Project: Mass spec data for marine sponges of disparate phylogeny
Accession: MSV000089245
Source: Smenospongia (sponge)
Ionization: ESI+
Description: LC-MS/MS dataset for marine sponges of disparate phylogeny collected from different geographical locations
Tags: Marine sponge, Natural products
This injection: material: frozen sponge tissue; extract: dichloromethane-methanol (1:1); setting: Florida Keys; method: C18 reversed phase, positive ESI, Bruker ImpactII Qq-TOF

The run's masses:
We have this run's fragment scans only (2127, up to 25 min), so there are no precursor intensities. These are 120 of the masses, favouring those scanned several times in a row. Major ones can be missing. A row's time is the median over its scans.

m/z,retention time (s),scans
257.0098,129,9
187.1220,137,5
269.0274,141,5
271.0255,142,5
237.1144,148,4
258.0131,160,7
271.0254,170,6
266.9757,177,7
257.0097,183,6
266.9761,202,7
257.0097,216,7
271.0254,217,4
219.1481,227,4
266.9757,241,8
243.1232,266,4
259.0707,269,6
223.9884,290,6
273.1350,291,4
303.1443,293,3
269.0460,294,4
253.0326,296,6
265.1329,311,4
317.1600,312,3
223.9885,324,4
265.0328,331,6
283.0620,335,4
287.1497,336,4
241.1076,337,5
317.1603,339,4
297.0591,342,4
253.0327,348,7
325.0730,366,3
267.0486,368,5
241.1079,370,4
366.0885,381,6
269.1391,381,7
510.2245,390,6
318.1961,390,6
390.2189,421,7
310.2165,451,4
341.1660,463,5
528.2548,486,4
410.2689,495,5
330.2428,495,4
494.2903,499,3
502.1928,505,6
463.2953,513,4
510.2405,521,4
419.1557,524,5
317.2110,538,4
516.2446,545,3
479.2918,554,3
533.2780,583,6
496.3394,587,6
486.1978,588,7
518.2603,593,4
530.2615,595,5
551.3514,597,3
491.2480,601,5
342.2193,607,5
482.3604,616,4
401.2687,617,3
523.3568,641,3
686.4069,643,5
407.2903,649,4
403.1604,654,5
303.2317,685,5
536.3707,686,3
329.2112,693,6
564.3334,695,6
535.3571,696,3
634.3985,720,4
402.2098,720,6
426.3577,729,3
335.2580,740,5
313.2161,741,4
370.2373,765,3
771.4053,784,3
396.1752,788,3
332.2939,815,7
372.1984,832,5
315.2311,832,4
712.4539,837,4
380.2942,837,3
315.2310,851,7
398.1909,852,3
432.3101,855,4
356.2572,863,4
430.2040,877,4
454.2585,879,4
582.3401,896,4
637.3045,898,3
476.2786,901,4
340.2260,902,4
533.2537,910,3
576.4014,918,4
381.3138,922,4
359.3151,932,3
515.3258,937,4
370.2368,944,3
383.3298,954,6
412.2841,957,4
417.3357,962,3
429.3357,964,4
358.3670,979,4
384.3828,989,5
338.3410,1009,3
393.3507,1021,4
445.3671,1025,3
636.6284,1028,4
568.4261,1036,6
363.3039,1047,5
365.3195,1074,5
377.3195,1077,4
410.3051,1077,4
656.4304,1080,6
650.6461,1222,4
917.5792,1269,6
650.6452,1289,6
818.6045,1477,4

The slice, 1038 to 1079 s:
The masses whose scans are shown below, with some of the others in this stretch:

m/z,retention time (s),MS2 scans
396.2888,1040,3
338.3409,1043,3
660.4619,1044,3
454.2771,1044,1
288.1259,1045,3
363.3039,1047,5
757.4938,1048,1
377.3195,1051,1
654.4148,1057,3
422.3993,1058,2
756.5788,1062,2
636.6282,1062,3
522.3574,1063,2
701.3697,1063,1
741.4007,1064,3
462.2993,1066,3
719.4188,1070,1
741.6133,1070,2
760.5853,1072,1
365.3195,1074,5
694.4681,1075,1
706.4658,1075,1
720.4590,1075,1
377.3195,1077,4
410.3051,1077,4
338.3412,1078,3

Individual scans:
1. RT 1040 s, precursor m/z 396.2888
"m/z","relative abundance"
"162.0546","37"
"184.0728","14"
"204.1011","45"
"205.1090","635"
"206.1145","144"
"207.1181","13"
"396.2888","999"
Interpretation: Candidate ion formulas, none certain: C19H43NO5P+ 0.09. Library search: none.

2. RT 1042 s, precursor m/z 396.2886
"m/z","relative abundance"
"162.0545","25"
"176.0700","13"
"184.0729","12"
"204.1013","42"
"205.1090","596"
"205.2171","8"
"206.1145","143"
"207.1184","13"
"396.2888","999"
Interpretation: Candidate ion formulas, none certain: C19H43NO5P+ 0.23. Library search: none.

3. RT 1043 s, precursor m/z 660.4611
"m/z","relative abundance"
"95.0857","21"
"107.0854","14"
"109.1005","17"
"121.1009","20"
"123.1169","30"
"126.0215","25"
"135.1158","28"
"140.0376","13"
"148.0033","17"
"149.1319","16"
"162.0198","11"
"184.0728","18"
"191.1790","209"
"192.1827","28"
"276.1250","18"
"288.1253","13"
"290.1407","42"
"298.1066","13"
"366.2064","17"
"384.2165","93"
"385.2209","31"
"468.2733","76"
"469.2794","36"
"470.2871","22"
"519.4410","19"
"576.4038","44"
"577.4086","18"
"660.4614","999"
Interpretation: Best ion formula, uncertain: C42H62NO5+. Estimated probability 0.63.
Fragment ions:
  m/z 660.4614 C42H62NO5+ (precursor)
  m/z 576.4038 C37H54NO4+ (loss of C5H8O)
  m/z 470.2871 C28H40NO5+
  m/z 468.2733 C28H38NO5+
  m/z 384.2165 C23H30NO4+
  m/z 366.2064 C23H28NO3+
  m/z 298.1066 C17H16NO4+
  m/z 290.1407 C16H20NO4+
  m/z 149.1319 C11H17+
  m/z 135.1158 C10H15+
  m/z 123.1169 C9H15+
  m/z 121.1009 C9H13+
  m/z 109.1005 C8H13+
  m/z 107.0854 C8H11+
  m/z 95.0857 C7H11+

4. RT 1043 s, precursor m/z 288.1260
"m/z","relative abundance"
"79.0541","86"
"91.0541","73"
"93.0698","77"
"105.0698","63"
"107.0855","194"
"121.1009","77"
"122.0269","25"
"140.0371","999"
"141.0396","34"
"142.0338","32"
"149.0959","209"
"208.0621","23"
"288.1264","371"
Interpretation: Best ion formula, uncertain: C13H22NO4S+. Estimated probability 0.57.
Fragment ions:
  m/z 288.1264 C13H22NO4S+ (precursor)
  m/z 149.0959 C10H13O+
  m/z 140.0371 C3H10NO3S+
  m/z 121.1009 C9H13+
  m/z 107.0855 C8H11+
  m/z 105.0698 C8H9+
  m/z 93.0698 C7H9+
  m/z 91.0541 C7H7+
  m/z 79.0541 C6H7+

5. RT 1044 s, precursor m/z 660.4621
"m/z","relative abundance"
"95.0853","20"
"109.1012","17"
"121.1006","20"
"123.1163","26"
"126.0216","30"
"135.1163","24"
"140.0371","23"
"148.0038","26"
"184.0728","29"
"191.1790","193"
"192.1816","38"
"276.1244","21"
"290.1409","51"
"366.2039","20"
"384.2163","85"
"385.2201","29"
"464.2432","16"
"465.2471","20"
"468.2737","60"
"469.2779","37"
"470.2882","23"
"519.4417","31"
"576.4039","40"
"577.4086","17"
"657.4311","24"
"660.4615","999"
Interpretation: Best ion formula, uncertain: C42H62NO5+. Estimated probability 0.63.
Fragment ions:
  m/z 660.4615 C42H62NO5+ (precursor)
  m/z 576.4039 C37H54NO4+ (loss of C5H8O)
  m/z 470.2882 C28H40NO5+
  m/z 468.2737 C28H38NO5+
  m/z 465.2471 C28H35NO5+•
  m/z 464.2432 C28H34NO5+
  m/z 384.2163 C23H30NO4+
  m/z 366.2039 C23H28NO3+
  m/z 276.1244 C15H18NO4+
  m/z 135.1163 C10H15+
  m/z 123.1163 C9H15+
  m/z 121.1006 C9H13+
  m/z 109.1012 C8H13+
  m/z 95.0853 C7H11+

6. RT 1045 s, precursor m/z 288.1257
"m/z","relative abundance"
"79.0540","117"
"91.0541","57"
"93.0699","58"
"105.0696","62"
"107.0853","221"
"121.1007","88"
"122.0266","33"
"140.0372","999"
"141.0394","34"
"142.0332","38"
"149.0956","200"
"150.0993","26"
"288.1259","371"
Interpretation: Best ion formula, uncertain: C13H22NO4S+. Estimated probability 0.57.
Fragment ions:
  m/z 288.1259 C13H22NO4S+ (precursor)
  m/z 149.0956 C10H13O+
  m/z 140.0372 C3H10NO3S+
  m/z 121.1007 C9H13+
  m/z 107.0853 C8H11+
  m/z 105.0696 C8H9+
  m/z 93.0699 C7H9+
  m/z 91.0541 C7H7+
  m/z 79.0540 C6H7+

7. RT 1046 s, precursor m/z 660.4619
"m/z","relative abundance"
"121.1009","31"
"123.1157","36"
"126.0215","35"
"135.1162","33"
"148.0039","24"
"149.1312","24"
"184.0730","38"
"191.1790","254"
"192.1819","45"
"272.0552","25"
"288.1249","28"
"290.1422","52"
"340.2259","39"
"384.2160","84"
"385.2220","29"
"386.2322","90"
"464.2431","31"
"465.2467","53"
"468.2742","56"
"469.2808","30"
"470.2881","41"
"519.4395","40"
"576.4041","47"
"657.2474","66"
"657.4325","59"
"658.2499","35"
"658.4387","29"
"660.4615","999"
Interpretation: Best ion formula, uncertain: C42H62NO5+. Estimated probability 0.63.
Fragment ions:
  m/z 660.4615 C42H62NO5+ (precursor)
  m/z 576.4041 C37H54NO4+ (loss of C5H8O)
  m/z 470.2881 C28H40NO5+
  m/z 469.2808 C28H39NO5+•
  m/z 468.2742 C28H38NO5+
  m/z 464.2431 C28H34NO5+
  m/z 386.2322 C23H32NO4+
  m/z 384.2160 C23H30NO4+
  m/z 340.2259 C22H30NO2+
  m/z 288.1249 C16H18NO4+
  m/z 272.0552 C14H10NO5+
  m/z 149.1312 C11H17+
  m/z 135.1162 C10H15+
  m/z 123.1157 C9H15+
  m/z 121.1009 C9H13+

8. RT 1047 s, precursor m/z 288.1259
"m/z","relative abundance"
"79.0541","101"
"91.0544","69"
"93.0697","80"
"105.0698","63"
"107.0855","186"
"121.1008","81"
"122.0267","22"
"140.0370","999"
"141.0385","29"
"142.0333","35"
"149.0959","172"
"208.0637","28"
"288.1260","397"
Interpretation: Best ion formula, uncertain: C13H22NO4S+. Estimated probability 0.57.
Fragment ions:
  m/z 288.1260 C13H22NO4S+ (precursor)
  m/z 149.0959 C10H13O+
  m/z 140.0370 C3H10NO3S+
  m/z 121.1008 C9H13+
  m/z 107.0855 C8H11+
  m/z 105.0698 C8H9+
  m/z 93.0697 C7H9+
  m/z 91.0544 C7H7+
  m/z 79.0541 C6H7+

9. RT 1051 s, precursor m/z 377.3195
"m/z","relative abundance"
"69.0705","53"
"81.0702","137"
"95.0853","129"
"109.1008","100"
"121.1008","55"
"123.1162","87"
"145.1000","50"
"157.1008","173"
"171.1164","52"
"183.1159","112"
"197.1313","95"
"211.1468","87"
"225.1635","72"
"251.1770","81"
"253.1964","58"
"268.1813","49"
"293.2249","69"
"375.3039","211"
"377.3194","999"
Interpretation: Best ion formula, uncertain: C28H41+. Estimated probability 0.78.
Fragment ions:
  m/z 377.3194 C28H41+ (precursor)
  m/z 293.2249 C22H29+ (loss of C6H12)
  m/z 253.1964 C19H25+
  m/z 225.1635 C17H21+
  m/z 211.1468 C16H19+
  m/z 197.1313 C15H17+
  m/z 183.1159 C14H15+
  m/z 171.1164 C13H15+
  m/z 157.1008 C12H13+
  m/z 145.1000 C11H13+
  m/z 123.1162 C9H15+
  m/z 121.1008 C9H13+
  m/z 109.1008 C8H13+
  m/z 95.0853 C7H11+
  m/z 81.0702 C6H9+
  m/z 69.0705 C5H9+

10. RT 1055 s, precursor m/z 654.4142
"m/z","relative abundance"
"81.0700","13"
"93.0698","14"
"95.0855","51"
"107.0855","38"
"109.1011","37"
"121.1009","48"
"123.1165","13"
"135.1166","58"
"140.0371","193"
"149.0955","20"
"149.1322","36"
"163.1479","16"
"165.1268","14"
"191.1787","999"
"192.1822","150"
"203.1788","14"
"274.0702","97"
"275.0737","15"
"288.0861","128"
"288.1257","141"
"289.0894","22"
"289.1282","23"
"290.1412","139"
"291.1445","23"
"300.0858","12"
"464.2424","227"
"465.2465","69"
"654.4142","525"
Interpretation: Fragments with one fitting formula: 135.1166 C10H15+, 95.0855 C7H11+. No formula scored well. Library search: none.

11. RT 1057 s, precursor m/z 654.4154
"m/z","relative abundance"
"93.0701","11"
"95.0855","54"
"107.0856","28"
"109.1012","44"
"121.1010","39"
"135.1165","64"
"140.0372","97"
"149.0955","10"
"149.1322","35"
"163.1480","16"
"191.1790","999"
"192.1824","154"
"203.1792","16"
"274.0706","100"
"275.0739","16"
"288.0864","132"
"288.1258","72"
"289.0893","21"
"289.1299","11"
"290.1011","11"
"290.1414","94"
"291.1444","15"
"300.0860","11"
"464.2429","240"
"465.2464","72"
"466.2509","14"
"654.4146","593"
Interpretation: Fragments with one fitting formula: 135.1165 C10H15+, 95.0855 C7H11+. No formula scored well. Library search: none.

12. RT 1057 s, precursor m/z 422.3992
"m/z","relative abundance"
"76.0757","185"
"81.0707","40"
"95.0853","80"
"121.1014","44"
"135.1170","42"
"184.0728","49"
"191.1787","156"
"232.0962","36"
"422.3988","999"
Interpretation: Best ion formula, uncertain: C27H52NO2+. This scan alone may not settle the call. Estimated probability 0.86.
Fragment ions:
  m/z 422.3988 C27H52NO2+ (precursor)
  m/z 135.1170 C10H15+
  m/z 121.1014 C9H13+
  m/z 95.0853 C7H11+
  m/z 81.0707 C6H9+
  m/z 76.0757 C3H10NO+

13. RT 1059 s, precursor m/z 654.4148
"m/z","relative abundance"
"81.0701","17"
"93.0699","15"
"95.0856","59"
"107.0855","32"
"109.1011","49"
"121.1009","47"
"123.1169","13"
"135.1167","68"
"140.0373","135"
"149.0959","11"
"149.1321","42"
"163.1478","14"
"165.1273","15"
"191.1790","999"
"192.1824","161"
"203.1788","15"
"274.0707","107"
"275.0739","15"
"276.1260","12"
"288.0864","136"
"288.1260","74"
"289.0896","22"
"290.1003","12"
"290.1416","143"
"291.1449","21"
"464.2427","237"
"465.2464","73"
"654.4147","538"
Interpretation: Fragments with one fitting formula: 135.1167 C10H15+, 95.0856 C7H11+. No formula scored well. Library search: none.

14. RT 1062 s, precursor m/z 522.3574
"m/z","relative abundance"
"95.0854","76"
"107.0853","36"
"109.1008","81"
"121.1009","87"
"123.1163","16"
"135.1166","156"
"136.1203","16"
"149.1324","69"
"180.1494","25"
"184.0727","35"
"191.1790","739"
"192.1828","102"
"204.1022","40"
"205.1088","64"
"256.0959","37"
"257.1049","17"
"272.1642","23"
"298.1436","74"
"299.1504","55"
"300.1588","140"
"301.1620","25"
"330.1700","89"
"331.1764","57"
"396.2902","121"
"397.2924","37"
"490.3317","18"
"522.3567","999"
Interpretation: Fragments with one fitting formula: 149.1324 C11H17+, 135.1166 C10H15+, 121.1009 C9H13+, 109.1008 C8H13+, 95.0854 C7H11+. Candidate ion formulas, none certain: C33H48NO4+ 0.42. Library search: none.

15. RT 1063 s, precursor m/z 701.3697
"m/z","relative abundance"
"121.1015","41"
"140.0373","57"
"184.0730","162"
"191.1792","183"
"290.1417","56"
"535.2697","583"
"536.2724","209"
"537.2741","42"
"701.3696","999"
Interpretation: Fragments with one fitting formula: 121.1015 C9H13+. Candidate ion formulas, none certain: C30H57N2O16+ 0.08. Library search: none.

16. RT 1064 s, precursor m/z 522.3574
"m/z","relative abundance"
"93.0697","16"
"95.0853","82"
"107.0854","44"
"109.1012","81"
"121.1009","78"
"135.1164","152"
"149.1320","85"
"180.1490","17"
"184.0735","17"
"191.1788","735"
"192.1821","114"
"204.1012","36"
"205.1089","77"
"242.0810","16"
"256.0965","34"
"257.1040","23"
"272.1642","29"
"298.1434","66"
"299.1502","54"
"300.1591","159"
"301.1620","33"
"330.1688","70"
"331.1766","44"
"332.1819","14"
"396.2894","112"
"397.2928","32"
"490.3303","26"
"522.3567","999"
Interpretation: Fragments with one fitting formula: 149.1320 C11H17+, 135.1164 C10H15+, 121.1009 C9H13+, 109.1012 C8H13+, 107.0854 C8H11+, 95.0853 C7H11+. Candidate ion formulas, none certain: C26H53NO7P+ 0.14. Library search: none.

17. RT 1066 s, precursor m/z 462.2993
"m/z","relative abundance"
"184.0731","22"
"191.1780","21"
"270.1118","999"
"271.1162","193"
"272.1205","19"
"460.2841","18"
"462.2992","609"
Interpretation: Candidate ion formulas, none certain: C23H45NO6P+ 0.27. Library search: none.

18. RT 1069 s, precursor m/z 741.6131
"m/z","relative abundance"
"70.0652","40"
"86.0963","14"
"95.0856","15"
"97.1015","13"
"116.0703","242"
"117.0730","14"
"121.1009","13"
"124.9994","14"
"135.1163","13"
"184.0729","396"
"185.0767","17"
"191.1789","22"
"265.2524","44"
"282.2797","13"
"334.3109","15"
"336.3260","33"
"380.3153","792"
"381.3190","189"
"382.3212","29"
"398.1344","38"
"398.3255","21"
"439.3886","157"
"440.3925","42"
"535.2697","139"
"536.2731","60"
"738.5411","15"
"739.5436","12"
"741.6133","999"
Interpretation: Fragments with one fitting formula: 116.0703 C5H10NO2+, 70.0652 C4H8N+. No formula scored well. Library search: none.

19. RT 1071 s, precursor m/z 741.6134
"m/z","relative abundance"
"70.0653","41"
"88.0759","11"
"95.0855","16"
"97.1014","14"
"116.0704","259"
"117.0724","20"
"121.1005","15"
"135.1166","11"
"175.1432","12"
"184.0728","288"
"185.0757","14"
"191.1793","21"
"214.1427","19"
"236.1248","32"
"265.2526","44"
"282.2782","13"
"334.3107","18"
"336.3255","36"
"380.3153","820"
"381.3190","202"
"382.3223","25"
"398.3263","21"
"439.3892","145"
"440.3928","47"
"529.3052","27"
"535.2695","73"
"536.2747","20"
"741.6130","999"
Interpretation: Fragments with one fitting formula: 116.0704 C5H10NO2+, 70.0653 C4H8N+. No formula scored well. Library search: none.

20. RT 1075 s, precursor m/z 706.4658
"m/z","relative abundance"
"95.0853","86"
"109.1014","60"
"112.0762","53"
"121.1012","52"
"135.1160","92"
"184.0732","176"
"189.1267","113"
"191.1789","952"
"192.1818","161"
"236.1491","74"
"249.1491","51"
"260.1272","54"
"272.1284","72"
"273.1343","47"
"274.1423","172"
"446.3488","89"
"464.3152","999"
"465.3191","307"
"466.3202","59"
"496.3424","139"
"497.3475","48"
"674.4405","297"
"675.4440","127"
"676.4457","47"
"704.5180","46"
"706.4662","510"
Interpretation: Mass differences fit CH4O to 674.4405. Fragments with one fitting formula: 121.1012 C9H13+, 112.0762 C6H10NO+, 109.1014 C8H13+, 95.0853 C7H11+. Candidate ion formulas, none certain: C43H64NO7+ 0.12. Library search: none.

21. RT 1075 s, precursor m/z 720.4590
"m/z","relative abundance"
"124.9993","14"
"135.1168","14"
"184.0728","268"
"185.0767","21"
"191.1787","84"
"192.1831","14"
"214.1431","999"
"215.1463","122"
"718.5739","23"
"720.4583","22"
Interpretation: Likely the lipid PC 32:7 (C40H66NO8P, [M+H]+). Estimated probability 0.74.
Fragment ions:
  m/z 720.4583 C40H67NO8P+ (precursor)
  m/z 214.1431 C11H20NO3+
  m/z 184.0728 C5H15NO4P+

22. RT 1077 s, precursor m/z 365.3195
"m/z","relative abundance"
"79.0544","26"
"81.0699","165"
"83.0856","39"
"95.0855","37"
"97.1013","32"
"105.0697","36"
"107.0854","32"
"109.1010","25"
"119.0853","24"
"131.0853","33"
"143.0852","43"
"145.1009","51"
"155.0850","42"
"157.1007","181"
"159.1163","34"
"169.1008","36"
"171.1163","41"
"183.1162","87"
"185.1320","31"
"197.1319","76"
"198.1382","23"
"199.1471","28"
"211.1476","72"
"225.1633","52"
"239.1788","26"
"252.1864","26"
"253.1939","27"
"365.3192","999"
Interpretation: Likely formula C27H44O2 ([M+H-2H2O]+, ion C27H41+). Estimated probability 0.81.
Fragment ions:
  m/z 365.3192 C27H41+ (precursor)
  m/z 253.1939 C19H25+
  m/z 252.1864 C19H24+•
  m/z 239.1788 C18H23+
  m/z 225.1633 C17H21+
  m/z 211.1476 C16H19+
  m/z 199.1471 C15H19+
  m/z 197.1319 C15H17+
  m/z 185.1320 C14H17+
  m/z 183.1162 C14H15+
  m/z 171.1163 C13H15+
  m/z 169.1008 C13H13+
  m/z 159.1163 C12H15+
  m/z 157.1007 C12H13+
  m/z 155.0850 C12H11+
  m/z 145.1009 C11H13+
  m/z 143.0852 C11H11+
  m/z 131.0853 C10H11+
  m/z 119.0853 C9H11+
  m/z 109.1010 C8H13+
  m/z 107.0854 C8H11+
  m/z 105.0697 C8H9+
  m/z 97.1013 C7H13+
  m/z 95.0855 C7H11+
  m/z 83.0856 C6H11+
  m/z 81.0699 C6H9+
  m/z 79.0544 C6H7+

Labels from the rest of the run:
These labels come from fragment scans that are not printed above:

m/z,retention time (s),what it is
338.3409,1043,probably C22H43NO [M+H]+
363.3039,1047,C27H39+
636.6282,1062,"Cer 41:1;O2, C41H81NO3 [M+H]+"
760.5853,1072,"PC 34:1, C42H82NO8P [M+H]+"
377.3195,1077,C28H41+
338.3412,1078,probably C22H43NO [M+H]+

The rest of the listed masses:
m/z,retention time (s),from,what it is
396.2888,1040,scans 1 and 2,unknown
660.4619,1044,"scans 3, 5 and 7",tentatively C42H62NO5+
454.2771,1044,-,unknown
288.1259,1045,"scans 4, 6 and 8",tentatively C13H22NO4S+
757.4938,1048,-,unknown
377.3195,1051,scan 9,tentatively C28H41+
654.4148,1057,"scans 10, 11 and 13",unknown
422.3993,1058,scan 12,tentatively C27H52NO2+
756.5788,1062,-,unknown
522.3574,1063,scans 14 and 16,unknown
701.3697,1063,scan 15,unknown
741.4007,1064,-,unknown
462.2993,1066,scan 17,unknown
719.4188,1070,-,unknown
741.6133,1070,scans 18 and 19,unknown
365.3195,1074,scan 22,probably C27H44O2 [M+H-2H2O]+
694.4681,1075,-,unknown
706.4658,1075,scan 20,unknown
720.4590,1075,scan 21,"likely PC 32:7, C40H66NO8P [M+H]+"
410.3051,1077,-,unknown